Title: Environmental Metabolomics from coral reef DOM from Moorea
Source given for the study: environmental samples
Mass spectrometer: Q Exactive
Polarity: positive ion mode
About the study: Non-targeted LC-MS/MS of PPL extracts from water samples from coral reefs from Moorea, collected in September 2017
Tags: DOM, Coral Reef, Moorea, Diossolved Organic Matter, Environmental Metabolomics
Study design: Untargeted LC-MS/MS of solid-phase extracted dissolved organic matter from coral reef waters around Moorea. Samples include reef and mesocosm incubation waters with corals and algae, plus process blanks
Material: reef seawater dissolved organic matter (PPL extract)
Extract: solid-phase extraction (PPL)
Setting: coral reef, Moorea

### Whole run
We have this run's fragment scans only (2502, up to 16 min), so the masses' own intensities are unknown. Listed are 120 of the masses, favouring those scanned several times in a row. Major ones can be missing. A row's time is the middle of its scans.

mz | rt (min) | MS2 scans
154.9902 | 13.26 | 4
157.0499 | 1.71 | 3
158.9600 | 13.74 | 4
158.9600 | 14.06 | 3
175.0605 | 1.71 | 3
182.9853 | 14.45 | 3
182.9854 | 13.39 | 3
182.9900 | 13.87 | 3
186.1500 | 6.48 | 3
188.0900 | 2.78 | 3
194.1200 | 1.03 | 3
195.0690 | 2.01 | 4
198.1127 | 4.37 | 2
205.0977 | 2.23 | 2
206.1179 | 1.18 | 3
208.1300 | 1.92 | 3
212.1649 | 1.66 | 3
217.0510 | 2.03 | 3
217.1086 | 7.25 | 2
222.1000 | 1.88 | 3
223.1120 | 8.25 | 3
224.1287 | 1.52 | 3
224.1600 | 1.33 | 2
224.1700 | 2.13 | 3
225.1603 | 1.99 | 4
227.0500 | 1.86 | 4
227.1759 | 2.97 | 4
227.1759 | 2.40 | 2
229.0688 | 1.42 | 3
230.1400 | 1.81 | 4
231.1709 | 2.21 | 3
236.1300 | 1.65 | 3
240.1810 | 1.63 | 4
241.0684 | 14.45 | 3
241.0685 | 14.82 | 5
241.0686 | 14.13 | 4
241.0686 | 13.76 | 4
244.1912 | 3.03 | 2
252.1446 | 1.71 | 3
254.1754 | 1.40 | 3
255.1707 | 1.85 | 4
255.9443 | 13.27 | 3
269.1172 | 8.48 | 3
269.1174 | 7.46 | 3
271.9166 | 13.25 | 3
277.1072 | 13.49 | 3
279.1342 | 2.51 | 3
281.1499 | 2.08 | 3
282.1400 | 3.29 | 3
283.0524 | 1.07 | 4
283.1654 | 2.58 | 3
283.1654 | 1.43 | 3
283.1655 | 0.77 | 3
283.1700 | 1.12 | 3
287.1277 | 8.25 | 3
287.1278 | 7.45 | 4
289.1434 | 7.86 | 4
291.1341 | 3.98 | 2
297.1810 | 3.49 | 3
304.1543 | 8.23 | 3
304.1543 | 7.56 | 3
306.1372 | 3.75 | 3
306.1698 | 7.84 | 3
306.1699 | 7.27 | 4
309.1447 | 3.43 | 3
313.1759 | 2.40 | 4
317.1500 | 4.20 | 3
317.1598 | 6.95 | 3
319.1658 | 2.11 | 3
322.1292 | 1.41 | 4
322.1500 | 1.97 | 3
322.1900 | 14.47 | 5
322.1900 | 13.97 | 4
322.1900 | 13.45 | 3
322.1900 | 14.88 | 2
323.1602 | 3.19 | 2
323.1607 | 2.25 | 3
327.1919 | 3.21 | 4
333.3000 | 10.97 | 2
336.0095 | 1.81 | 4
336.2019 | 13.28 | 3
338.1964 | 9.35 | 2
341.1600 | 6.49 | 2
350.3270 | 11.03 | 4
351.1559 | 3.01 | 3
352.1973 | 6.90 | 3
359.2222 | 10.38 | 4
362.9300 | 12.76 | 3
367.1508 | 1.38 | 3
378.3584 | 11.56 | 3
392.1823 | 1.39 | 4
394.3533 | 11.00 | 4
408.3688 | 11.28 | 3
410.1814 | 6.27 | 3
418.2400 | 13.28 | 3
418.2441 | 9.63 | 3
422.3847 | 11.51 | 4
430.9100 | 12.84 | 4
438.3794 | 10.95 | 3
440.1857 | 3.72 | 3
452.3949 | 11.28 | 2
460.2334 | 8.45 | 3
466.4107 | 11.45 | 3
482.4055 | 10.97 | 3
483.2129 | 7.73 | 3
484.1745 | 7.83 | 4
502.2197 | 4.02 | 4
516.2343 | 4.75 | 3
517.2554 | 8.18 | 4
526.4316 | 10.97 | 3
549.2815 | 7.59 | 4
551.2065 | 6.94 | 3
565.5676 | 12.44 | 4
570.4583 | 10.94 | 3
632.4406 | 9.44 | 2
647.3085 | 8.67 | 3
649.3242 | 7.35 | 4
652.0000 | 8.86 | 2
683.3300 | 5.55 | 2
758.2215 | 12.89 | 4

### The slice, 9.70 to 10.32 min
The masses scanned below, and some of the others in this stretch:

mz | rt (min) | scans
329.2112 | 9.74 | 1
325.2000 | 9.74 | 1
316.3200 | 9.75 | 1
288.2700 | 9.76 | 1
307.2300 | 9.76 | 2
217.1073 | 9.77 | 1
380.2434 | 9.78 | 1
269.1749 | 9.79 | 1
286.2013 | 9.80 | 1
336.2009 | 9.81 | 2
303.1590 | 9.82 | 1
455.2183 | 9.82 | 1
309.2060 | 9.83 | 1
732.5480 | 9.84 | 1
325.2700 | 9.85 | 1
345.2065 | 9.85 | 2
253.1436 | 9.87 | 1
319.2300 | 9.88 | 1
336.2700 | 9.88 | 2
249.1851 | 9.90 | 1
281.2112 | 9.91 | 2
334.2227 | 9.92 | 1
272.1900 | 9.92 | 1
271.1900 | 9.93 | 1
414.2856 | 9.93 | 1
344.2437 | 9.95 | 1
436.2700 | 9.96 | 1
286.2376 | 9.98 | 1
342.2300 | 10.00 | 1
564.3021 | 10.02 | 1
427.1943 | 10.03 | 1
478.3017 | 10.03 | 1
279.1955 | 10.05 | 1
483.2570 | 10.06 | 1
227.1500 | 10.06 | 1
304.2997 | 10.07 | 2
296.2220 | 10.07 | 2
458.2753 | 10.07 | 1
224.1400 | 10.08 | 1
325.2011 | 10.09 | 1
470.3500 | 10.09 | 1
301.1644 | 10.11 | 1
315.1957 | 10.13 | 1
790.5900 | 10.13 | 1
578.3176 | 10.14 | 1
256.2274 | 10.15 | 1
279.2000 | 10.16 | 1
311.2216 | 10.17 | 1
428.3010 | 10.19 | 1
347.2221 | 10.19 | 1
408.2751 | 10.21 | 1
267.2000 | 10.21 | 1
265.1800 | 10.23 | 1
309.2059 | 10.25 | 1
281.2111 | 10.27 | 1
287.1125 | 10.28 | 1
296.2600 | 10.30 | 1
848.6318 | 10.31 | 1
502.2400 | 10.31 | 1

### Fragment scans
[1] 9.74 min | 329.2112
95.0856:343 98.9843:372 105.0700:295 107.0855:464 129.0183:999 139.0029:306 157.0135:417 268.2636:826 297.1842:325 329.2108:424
Tentative composition C21H29O3+.
Peak formulas, by exact mass:
  329.2108: precursor
  107.0855: C8H11+
  105.0700: C8H9+
  95.0856: C7H11+

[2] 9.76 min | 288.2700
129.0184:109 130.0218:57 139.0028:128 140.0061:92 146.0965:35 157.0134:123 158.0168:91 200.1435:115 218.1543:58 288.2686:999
Small ions: 146.0965 C10H12N+. No confident formula. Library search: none.

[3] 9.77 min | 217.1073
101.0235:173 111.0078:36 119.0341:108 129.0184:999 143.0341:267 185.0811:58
Tentative composition C10H17O5+. Class: Keto acids and derivatives.
Peak formulas, by exact mass:
  185.0811: C9H13O4+ (CH4O lost)
  143.0341: C6H7O4+ (C4H10O lost)
  129.0184: C5H5O4+ (C5H12O lost)
  119.0341: C4H7O4+ (C6H10O lost)
  101.0235: C4H5O3+

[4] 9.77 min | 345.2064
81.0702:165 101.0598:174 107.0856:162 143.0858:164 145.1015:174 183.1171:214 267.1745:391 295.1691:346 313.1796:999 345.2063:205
Composition C21H29O4+; not identified further.
Peak formulas, by exact mass:
  345.2063: precursor
  313.1796: C20H25O3+ (CH4O lost)
  295.1691: C20H23O2+
  267.1745: C19H23O+ (C2H6O3 lost)
  183.1171: C14H15+
  145.1015: C11H13+
  143.0858: C11H11+
  107.0856: C8H11+
  101.0598: C5H9O2+
  81.0702: C6H9+

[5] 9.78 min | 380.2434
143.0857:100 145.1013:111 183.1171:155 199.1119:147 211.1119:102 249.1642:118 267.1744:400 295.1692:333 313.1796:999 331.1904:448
C21H34NO5+; most likely C21H30O5 as [M+NH4]+. No structure assigned.
Peak formulas, by exact mass:
  331.1904: C20H27O4+
  313.1796: C20H25O3+
  295.1692: C20H23O2+
  267.1744: C19H23O+
  249.1642: C19H21+
  199.1119: C14H15O+
  183.1171: C14H15+
  145.1013: C11H13+
  143.0857: C11H11+

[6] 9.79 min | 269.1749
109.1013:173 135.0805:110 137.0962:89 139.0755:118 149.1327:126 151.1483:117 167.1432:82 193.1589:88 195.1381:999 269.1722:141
Composition C15H25O4+; not identified further.
Peak formulas, by exact mass:
  269.1722: precursor
  195.1381: C12H19O2+ (C3H6O2 lost)
  193.1589: C13H21O+ (C2H4O3 lost)
  167.1432: C11H19O+
  151.1483: C11H19+
  149.1327: C11H17+
  139.0755: C8H11O2+
  137.0962: C9H13O+
  135.0805: C9H11O+
  109.1013: C8H13+

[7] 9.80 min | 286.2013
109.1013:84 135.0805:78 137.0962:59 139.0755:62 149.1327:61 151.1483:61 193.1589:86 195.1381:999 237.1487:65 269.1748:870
Composition C15H28NO4+; not identified further.
Peak formulas, by exact mass:
  269.1748: C15H25O4+ (NH3 lost)
  237.1487: C14H21O3+
  195.1381: C12H19O2+ (C3H9NO2 lost)
  193.1589: C13H21O+ (C2H7NO3 lost)
  151.1483: C11H19+
  149.1327: C11H17+
  139.0755: C8H11O2+
  137.0962: C9H13O+
  135.0805: C9H11O+
  109.1013: C8H13+

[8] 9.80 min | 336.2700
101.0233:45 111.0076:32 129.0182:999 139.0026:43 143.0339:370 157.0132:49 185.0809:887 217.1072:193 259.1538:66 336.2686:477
Small ions: 129.0182 C5H5O4+. No confident formula. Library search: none.

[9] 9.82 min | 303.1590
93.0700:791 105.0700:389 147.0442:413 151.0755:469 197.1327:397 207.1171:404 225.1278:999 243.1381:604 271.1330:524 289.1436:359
Composition C18H23O4+; not identified further.
Peak formulas, by exact mass:
  289.1436: C17H21O4+ (CH2 lost)
  271.1330: C17H19O3+ (CH4O lost)
  243.1381: C16H19O2+ (C2H4O2 lost)
  225.1278: C16H17O+ (C2H6O3 lost)
  207.1171: C16H15+
  197.1327: C15H17+
  151.0755: C9H11O2+
  147.0442: C9H7O2+
  105.0700: C8H9+
  93.0700: C7H9+

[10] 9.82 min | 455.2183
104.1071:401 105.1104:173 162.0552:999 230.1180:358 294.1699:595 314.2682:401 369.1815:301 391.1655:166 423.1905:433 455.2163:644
Tentative composition C25H31N2O6+.
Peak formulas, by exact mass:
  455.2163: precursor
  423.1905: C24H27N2O5+ (CH4O lost)
  391.1655: C23H23N2O4+
  369.1815: C21H25N2O4+ (C4H6O2 lost)
  294.1699: C16H24NO4+
  230.1180: C14H16NO2+
  162.0552: C9H8NO2+
  104.1071: C5H14NO+

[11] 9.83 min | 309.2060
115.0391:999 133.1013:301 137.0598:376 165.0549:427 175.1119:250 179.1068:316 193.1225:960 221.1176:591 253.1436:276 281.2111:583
Composition C18H29O4+; not identified further.
Peak formulas, by exact mass:
  281.2111: C17H29O3+ (CO lost)
  253.1436: C14H21O4+ (C4H8 lost)
  221.1176: C13H17O3+ (C5H12O lost)
  193.1225: C12H17O2+
  179.1068: C11H15O2+
  175.1119: C12H15O+
  165.0549: C9H9O3+
  137.0598: C8H9O2+
  133.1013: C10H13+
  115.0391: C5H7O3+

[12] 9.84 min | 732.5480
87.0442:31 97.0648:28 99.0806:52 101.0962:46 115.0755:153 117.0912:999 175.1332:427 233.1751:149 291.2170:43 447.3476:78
Likely PPG (12), CC(O)COC(C)COC(C)COC(C)COC(C)COC(C)COC(C)COC(C)COC(C)COC(C)COC(C)COC(C)CO (C36H74O13, [M+NH4]+). Class: Organooxygen compounds.
Peak formulas, by exact mass:
  291.2170: C15H31O5+
  233.1751: C12H25O4+
  175.1332: C9H19O3+
  117.0912: C6H13O2+
  115.0755: C6H11O2+
  101.0962: C6H13O+
  99.0806: C6H11O+
Possible structures for C36H74O13 [M+NH4]+ (probability):
  PPG (12), CC(O)COC(C)COC(C)COC(C)COC(C)COC(C)COC(C)COC(C)COC(C)COC(C)COC(C)COC(C)CO, p=0.89
  not listed, p=0.11

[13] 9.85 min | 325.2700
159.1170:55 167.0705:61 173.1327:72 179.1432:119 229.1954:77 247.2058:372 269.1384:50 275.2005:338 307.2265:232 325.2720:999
No confident formula. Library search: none.

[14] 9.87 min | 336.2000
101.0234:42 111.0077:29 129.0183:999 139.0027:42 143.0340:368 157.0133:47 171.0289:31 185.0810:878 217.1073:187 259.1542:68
Small ions: 129.0183 C5H5O4+. No confident formula. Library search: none.

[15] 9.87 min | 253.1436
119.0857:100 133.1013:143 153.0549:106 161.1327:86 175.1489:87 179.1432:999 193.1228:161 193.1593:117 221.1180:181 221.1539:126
Composition C14H21O4+; not identified further.
Peak formulas, by exact mass:
  221.1180: C13H17O3+ (CH4O lost)
  193.1228: C12H17O2+ (C2H4O2 lost)
  179.1432: C12H19O+ (C2H2O3 lost)
  175.1489: C13H19+ (CH2O4 lost)
  161.1327: C12H17+ (C2H4O4 lost)
  153.0549: C8H9O3+
  133.1013: C10H13+
  119.0857: C9H11+

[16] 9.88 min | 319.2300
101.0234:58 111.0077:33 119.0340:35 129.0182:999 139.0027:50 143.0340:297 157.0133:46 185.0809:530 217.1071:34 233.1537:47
Small ions: 101.0234 C4H5O3+. No confident formula. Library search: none.

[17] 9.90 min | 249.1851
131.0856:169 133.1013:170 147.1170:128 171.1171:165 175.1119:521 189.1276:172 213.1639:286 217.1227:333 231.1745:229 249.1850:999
Composition C16H25O2+; not identified further. A better scan would help confirm this.
Peak formulas, by exact mass:
  249.1850: precursor
  231.1745: C16H23O+ (H2O lost)
  213.1639: C16H21+ (2 H2O lost)
  189.1276: C13H17O+ (C3H8O lost)
  175.1119: C12H15O+ (C4H10O lost)
  171.1171: C13H15+
  147.1170: C11H15+
  133.1013: C10H13+
  131.0856: C10H11+

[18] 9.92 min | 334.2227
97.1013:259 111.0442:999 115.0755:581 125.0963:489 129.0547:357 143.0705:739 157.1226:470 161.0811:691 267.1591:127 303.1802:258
Composition C16H32NO6+; not identified further. Class: Fatty Acyls.
Peak formulas, by exact mass:
  303.1802: C15H27O6+ (CH5N lost)
  267.1591: C15H23O4+
  161.0811: C7H13O4+
  157.1226: C9H17O2+
  143.0705: C7H11O3+
  129.0547: C6H9O3+
  125.0963: C8H13O+
  115.0755: C6H11O2+
  111.0442: C6H7O2+
  97.1013: C7H13+

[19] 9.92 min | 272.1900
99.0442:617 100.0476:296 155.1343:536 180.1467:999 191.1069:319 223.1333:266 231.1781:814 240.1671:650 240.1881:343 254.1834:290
No confident formula. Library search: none.

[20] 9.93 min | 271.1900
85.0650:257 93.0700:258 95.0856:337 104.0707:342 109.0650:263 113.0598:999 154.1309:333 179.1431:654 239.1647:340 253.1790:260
Tentative composition C15H27O4+.
Peak formulas, by exact mass:
  239.1647: C14H23O3+ (CH4O lost)
  179.1431: C12H19O+ (C3H8O3 lost)
  113.0598: C6H9O2+
  109.0650: C7H9O+
  95.0856: C7H11+
  93.0700: C7H9+
  85.0650: C5H9O+

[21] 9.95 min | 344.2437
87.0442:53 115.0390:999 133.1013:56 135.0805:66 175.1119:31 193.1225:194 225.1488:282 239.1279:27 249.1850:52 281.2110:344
Tentative composition C18H34NO5+.
Peak formulas, by exact mass:
  281.2110: C17H29O3+ (CH5NO2 lost)
  249.1850: C16H25O2+
  225.1488: C13H21O3+
  135.0805: C9H11O+
  133.1013: C10H13+
  115.0390: C5H7O3+
  87.0442: C4H7O2+

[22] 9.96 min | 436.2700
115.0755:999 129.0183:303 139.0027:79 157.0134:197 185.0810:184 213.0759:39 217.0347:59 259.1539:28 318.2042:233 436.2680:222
Tentative composition C24H38NO6+. This ion alone may not settle the call.
Peak formulas, by exact mass:
  436.2680: precursor
  185.0810: C9H13O4+
  157.0134: C6H5O5+
  129.0183: C5H5O4+
  115.0755: C6H11O2+

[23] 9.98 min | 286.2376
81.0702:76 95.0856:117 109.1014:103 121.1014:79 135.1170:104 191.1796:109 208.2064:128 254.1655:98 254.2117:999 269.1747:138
C16H32NO3+; most likely C16H31NO3 as [M+H]+. No structure assigned.
Peak formulas, by exact mass:
  254.2117: C15H28NO2+ (CH4O lost)
  208.2064: C14H26N+ (C2H6O3 lost)
  191.1796: C14H23+
  135.1170: C10H15+
  121.1014: C9H13+
  109.1014: C8H13+
  95.0856: C7H11+
  81.0702: C6H9+

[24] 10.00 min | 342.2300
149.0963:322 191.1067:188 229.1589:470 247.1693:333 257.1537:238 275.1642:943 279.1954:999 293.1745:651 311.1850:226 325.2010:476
Small ions: 149.0963 C10H13O+. No confident formula. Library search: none.

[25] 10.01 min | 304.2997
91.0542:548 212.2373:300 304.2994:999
[M]+ of C21H38N: Benzododecinium, CCCCCCCCCCCC[N+](C)(C)Cc1ccccc1, or an isomer much like it. Class: Benzene and substituted derivatives.
Peak formulas, by exact mass:
  304.2994: precursor
  212.2373: C14H30N+ (C7H8 lost)
  91.0542: C7H7+

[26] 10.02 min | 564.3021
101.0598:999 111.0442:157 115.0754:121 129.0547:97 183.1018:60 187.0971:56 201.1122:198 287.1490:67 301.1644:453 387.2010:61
C26H46NO12+; most likely C26H42O12 as [M+NH4]+. No structure assigned. Class: Carboxylic acids and derivatives.
Peak formulas, by exact mass:
  387.2010: C19H31O8+
  301.1644: C15H25O6+
  287.1490: C14H23O6+
  201.1122: C10H17O4+
  187.0971: C9H15O4+
  183.1018: C10H15O3+
  129.0547: C6H9O3+
  115.0754: C6H11O2+
  111.0442: C6H7O2+
  101.0598: C5H9O2+

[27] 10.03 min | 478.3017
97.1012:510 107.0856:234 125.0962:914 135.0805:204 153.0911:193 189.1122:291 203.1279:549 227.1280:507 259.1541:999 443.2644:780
Tentative composition C23H44NO9+.
Peak formulas, by exact mass:
  443.2644: C23H39O8+ (H2O + NH3 lost)
  259.1541: C13H23O5+
  227.1280: C12H19O4+
  203.1279: C10H19O4+
  189.1122: C9H17O4+
  153.0911: C9H13O2+
  135.0805: C9H11O+
  125.0962: C8H13O+
  107.0856: C8H11+
  97.1012: C7H13+

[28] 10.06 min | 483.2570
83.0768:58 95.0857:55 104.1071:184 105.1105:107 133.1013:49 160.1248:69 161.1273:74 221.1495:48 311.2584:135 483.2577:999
Small ions: 133.1013 C10H13+, 104.1071 C5H14NO+, 95.0857 C7H11+. Often a marker: 104.1071 (choline); isomers are possible. No confident formula. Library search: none.

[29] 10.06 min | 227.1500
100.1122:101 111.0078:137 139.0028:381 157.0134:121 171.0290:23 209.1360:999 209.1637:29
Small ions: 100.1122 C6H14N+. No confident formula. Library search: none.

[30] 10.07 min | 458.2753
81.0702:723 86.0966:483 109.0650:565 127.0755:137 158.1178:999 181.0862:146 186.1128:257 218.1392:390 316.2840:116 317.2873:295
Tentative composition C23H40NO8+.
Peak formulas, by exact mass:
  218.1392: C10H20NO4+
  186.1128: C9H16NO3+
  181.0862: C10H13O3+
  158.1178: C8H16NO2+
  127.0755: C7H11O2+
  109.0650: C7H9O+
  86.0966: C5H12N+
  81.0702: C6H9+

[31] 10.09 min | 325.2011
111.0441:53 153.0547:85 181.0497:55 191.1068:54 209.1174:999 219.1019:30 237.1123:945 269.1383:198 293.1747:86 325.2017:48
Tentative composition C18H29O5+.
Peak formulas, by exact mass:
  325.2017: precursor
  293.1747: C17H25O4+ (CH4O lost)
  269.1383: C14H21O5+ (C4H8 lost)
  237.1123: C13H17O4+ (C5H12O lost)
  209.1174: C12H17O3+
  191.1068: C12H15O2+
  181.0497: C9H9O4+
  153.0547: C8H9O3+
  111.0441: C6H7O2+

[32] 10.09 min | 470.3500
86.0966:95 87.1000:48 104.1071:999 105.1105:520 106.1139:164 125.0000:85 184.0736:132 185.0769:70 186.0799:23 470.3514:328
Small ions: 104.1071 C5H14NO+, 86.0966 C5H12N+. Often a marker: 104.1071 (choline); isomers are possible. No confident formula. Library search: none.

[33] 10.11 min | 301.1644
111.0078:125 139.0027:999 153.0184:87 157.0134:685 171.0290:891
C15H25O6+; most likely C15H24O6 as [M+H]+. No structure assigned.
Peak formulas, by exact mass:
  171.0290: C7H7O5+
  157.0134: C6H5O5+
  153.0184: C7H5O4+
  111.0078: C5H3O3+
Possible structures for C15H24O6 [M+H]+ (probability):
  CCCCOC(=O)C=C(CC(=O)OCCCC)C(=O)OC (in silico), p=0.10
  CCCCOC(=O)CC(=CC(=O)OC)C(=O)OCCCC (in silico), p=0.06
  not listed, p=0.84

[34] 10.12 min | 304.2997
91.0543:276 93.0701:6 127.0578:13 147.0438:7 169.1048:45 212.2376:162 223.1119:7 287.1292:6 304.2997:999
[M]+ of C21H38N: Benzododecinium, CCCCCCCCCCCC[N+](C)(C)Cc1ccccc1, or an isomer much like it. Class: Benzene and substituted derivatives.
Peak formulas, by exact mass:
  304.2997: precursor
  212.2376: C14H30N+ (C7H8 lost)
  91.0543: C7H7+

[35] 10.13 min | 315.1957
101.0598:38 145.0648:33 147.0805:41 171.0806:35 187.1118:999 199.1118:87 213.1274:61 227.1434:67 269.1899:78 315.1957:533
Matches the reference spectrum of 1,4a-dimethyl-9-oxo-7-propan-2-yl-3,4,10,10a-tetrahydro-2H-phenanthrene-1-carboxylic acid. Formula C20H26O3, ion [M+H]+, structure CC(C)c1ccc2c(c1)C(=O)CC1C(C)(C(=O)O)CCCC21C.
Peak formulas, by exact mass:
  315.1957: precursor
  269.1899: C19H25O+ (CH2O2 lost)
  227.1434: C16H19O+ (C4H8O2 lost)
  213.1274: C15H17O+
  199.1118: C14H15O+
  187.1118: C13H15O+
  171.0806: C12H11O+
  147.0805: C10H11O+
  145.0648: C10H9O+

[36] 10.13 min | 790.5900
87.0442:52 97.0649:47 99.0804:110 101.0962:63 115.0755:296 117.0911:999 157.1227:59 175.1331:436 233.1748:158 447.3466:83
Likely CC(O)COC(C)COC(C)COC(C)COC(C)COC(C)COC(C)COC(C)COC(C)COC(C)COC(C)COC(C)COC(C)CO (C39H80O14, [M+NH4]+).
Peak formulas, by exact mass:
  233.1748: C12H25O4+
  175.1331: C9H19O3+
  157.1227: C9H17O2+
  117.0911: C6H13O2+
  115.0755: C6H11O2+
  101.0962: C6H13O+
  99.0804: C6H11O+
  97.0649: C6H9O+
  87.0442: C4H7O2+
Possible structures for C39H80O14 [M+NH4]+ (probability):
  CC(O)COC(C)COC(C)COC(C)COC(C)COC(C)COC(C)COC(C)COC(C)COC(C)COC(C)COC(C)COC(C)CO, p=0.76
  not listed, p=0.24

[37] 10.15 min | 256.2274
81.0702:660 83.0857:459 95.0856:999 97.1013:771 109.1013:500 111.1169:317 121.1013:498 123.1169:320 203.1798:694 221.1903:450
Composition C15H30NO2+; not identified further.
Peak formulas, by exact mass:
  221.1903: C15H25O+ (H2O + NH3 lost)
  203.1798: C15H23+ (2 H2O + NH3 lost)
  123.1169: C9H15+
  121.1013: C9H13+
  111.1169: C8H15+
  109.1013: C8H13+
  97.1013: C7H13+
  95.0856: C7H11+
  83.0857: C6H11+
  81.0702: C6H9+

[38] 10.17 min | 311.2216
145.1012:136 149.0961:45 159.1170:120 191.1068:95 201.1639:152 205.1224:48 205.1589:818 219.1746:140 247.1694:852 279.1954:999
C18H31O4+; most likely C18H30O4 as [M+H]+. No structure assigned.
Peak formulas, by exact mass:
  279.1954: C17H27O3+ (CH4O lost)
  247.1694: C16H23O2+
  219.1746: C15H23O+ (C3H8O3 lost)
  205.1589: C14H21O+
  201.1639: C15H21+
  159.1170: C12H15+
  149.0961: C10H13O+
  145.1012: C11H13+

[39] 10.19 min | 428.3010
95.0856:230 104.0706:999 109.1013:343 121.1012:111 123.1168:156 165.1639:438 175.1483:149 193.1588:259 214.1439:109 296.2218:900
Composition C23H42NO6+; not identified further.
Peak formulas, by exact mass:
  296.2218: C17H30NO3+
  214.1439: C11H20NO3+
  193.1588: C13H21O+
  175.1483: C13H19+
  165.1639: C12H21+
  123.1168: C9H15+
  121.1012: C9H13+
  109.1013: C8H13+
  104.0706: C4H10NO2+
  95.0856: C7H11+

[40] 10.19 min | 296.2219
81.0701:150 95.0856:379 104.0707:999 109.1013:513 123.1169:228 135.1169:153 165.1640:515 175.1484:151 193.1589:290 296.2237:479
Composition C17H30NO3+; not identified further.
Peak formulas, by exact mass:
  296.2237: precursor
  193.1589: C13H21O+
  175.1484: C13H19+
  165.1640: C12H21+
  135.1169: C10H15+
  123.1169: C9H15+
  109.1013: C8H13+
  104.0707: C4H10NO2+
  95.0856: C7H11+
  81.0701: C6H9+

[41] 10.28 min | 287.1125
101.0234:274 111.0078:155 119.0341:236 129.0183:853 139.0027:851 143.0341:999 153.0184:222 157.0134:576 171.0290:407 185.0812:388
Composition C13H19O7+; not identified further. Class: Carboxylic acids and derivatives.
Peak formulas, by exact mass:
  185.0812: C9H13O4+
  171.0290: C7H7O5+
  157.0134: C6H5O5+
  153.0184: C7H5O4+
  143.0341: C6H7O4+
  129.0183: C5H5O4+
  119.0341: C4H7O4+
  111.0078: C5H3O3+
  101.0234: C4H5O3+

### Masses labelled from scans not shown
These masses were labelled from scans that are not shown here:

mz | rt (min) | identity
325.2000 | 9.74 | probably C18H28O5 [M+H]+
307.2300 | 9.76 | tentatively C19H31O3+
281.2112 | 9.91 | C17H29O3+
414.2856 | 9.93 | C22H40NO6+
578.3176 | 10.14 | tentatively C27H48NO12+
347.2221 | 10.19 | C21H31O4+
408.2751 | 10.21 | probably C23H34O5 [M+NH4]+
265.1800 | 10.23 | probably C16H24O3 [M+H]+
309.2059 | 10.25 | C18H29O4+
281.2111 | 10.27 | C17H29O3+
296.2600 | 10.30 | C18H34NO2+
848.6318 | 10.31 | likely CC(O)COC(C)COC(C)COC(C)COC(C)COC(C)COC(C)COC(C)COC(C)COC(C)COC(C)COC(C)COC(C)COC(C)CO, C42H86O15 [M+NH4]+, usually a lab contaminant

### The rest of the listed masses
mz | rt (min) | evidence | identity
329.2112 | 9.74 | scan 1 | tentatively C21H29O3+
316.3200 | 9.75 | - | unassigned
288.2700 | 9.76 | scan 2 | unassigned
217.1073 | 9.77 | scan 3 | tentatively C10H17O5+
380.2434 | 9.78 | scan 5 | probably C21H30O5 [M+NH4]+
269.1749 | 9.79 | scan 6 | C15H25O4+
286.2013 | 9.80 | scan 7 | C15H28NO4+
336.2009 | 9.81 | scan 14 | unassigned
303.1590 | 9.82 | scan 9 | C18H23O4+
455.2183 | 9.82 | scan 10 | tentatively C25H31N2O6+
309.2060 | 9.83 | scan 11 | C18H29O4+
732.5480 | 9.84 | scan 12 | likely PPG (12), C36H74O13 [M+NH4]+, usually a lab contaminant
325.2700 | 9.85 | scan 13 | unassigned
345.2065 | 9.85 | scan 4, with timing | probably [M+H-H2O]+ of the molecule that gives 380.2434 (C21H30O5)
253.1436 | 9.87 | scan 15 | C14H21O4+
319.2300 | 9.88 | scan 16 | unassigned
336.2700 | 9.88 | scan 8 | unassigned
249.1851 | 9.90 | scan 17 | probably C16H25O2+
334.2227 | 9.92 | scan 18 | C16H32NO6+
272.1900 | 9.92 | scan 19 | unassigned
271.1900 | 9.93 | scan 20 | tentatively C15H27O4+
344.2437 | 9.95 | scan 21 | tentatively C18H34NO5+
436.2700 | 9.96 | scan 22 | tentatively C24H38NO6+
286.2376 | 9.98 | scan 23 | probably C16H31NO3 [M+H]+
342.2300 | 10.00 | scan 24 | unassigned
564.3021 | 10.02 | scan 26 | probably C26H42O12 [M+NH4]+
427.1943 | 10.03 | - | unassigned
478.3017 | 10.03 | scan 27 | tentatively C23H44NO9+
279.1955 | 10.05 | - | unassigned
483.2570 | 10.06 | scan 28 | unassigned
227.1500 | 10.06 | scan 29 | unassigned
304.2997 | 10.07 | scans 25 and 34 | Benzododecinium or an isomer, C21H38N [M]+, usually a lab contaminant
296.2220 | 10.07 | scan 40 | C17H30NO3+
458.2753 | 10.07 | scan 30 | tentatively C23H40NO8+
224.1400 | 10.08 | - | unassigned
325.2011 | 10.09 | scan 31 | tentatively C18H29O5+
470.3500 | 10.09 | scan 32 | unassigned
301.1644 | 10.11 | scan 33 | probably C15H24O6 [M+H]+
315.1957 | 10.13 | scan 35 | putatively 1,4a-dimethyl-9-oxo-7-propan-2-yl-3,4,10,10a-tetrahydro-2H-phenanthrene-1-carboxylic acid, C20H26O3 [M+H]+
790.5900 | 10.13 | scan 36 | likely CC(O)COC(C)COC(C)COC(C)COC(C)COC(C)COC(C)COC(C)COC(C)COC(C)COC(C)COC(C)COC(C)CO, C39H80O14 [M+NH4]+, usually a lab contaminant
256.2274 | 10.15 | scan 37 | C15H30NO2+
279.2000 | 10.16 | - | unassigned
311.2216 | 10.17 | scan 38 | probably C18H30O4 [M+H]+
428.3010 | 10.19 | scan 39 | C23H42NO6+
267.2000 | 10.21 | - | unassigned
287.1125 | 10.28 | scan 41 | C13H19O7+
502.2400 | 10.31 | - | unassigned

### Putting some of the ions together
- At 9.78 min, 2 masses probably come from one molecule, C21H30O5: 380.2434 [M+NH4]+ and 345.2065 [M+H-H2O]+.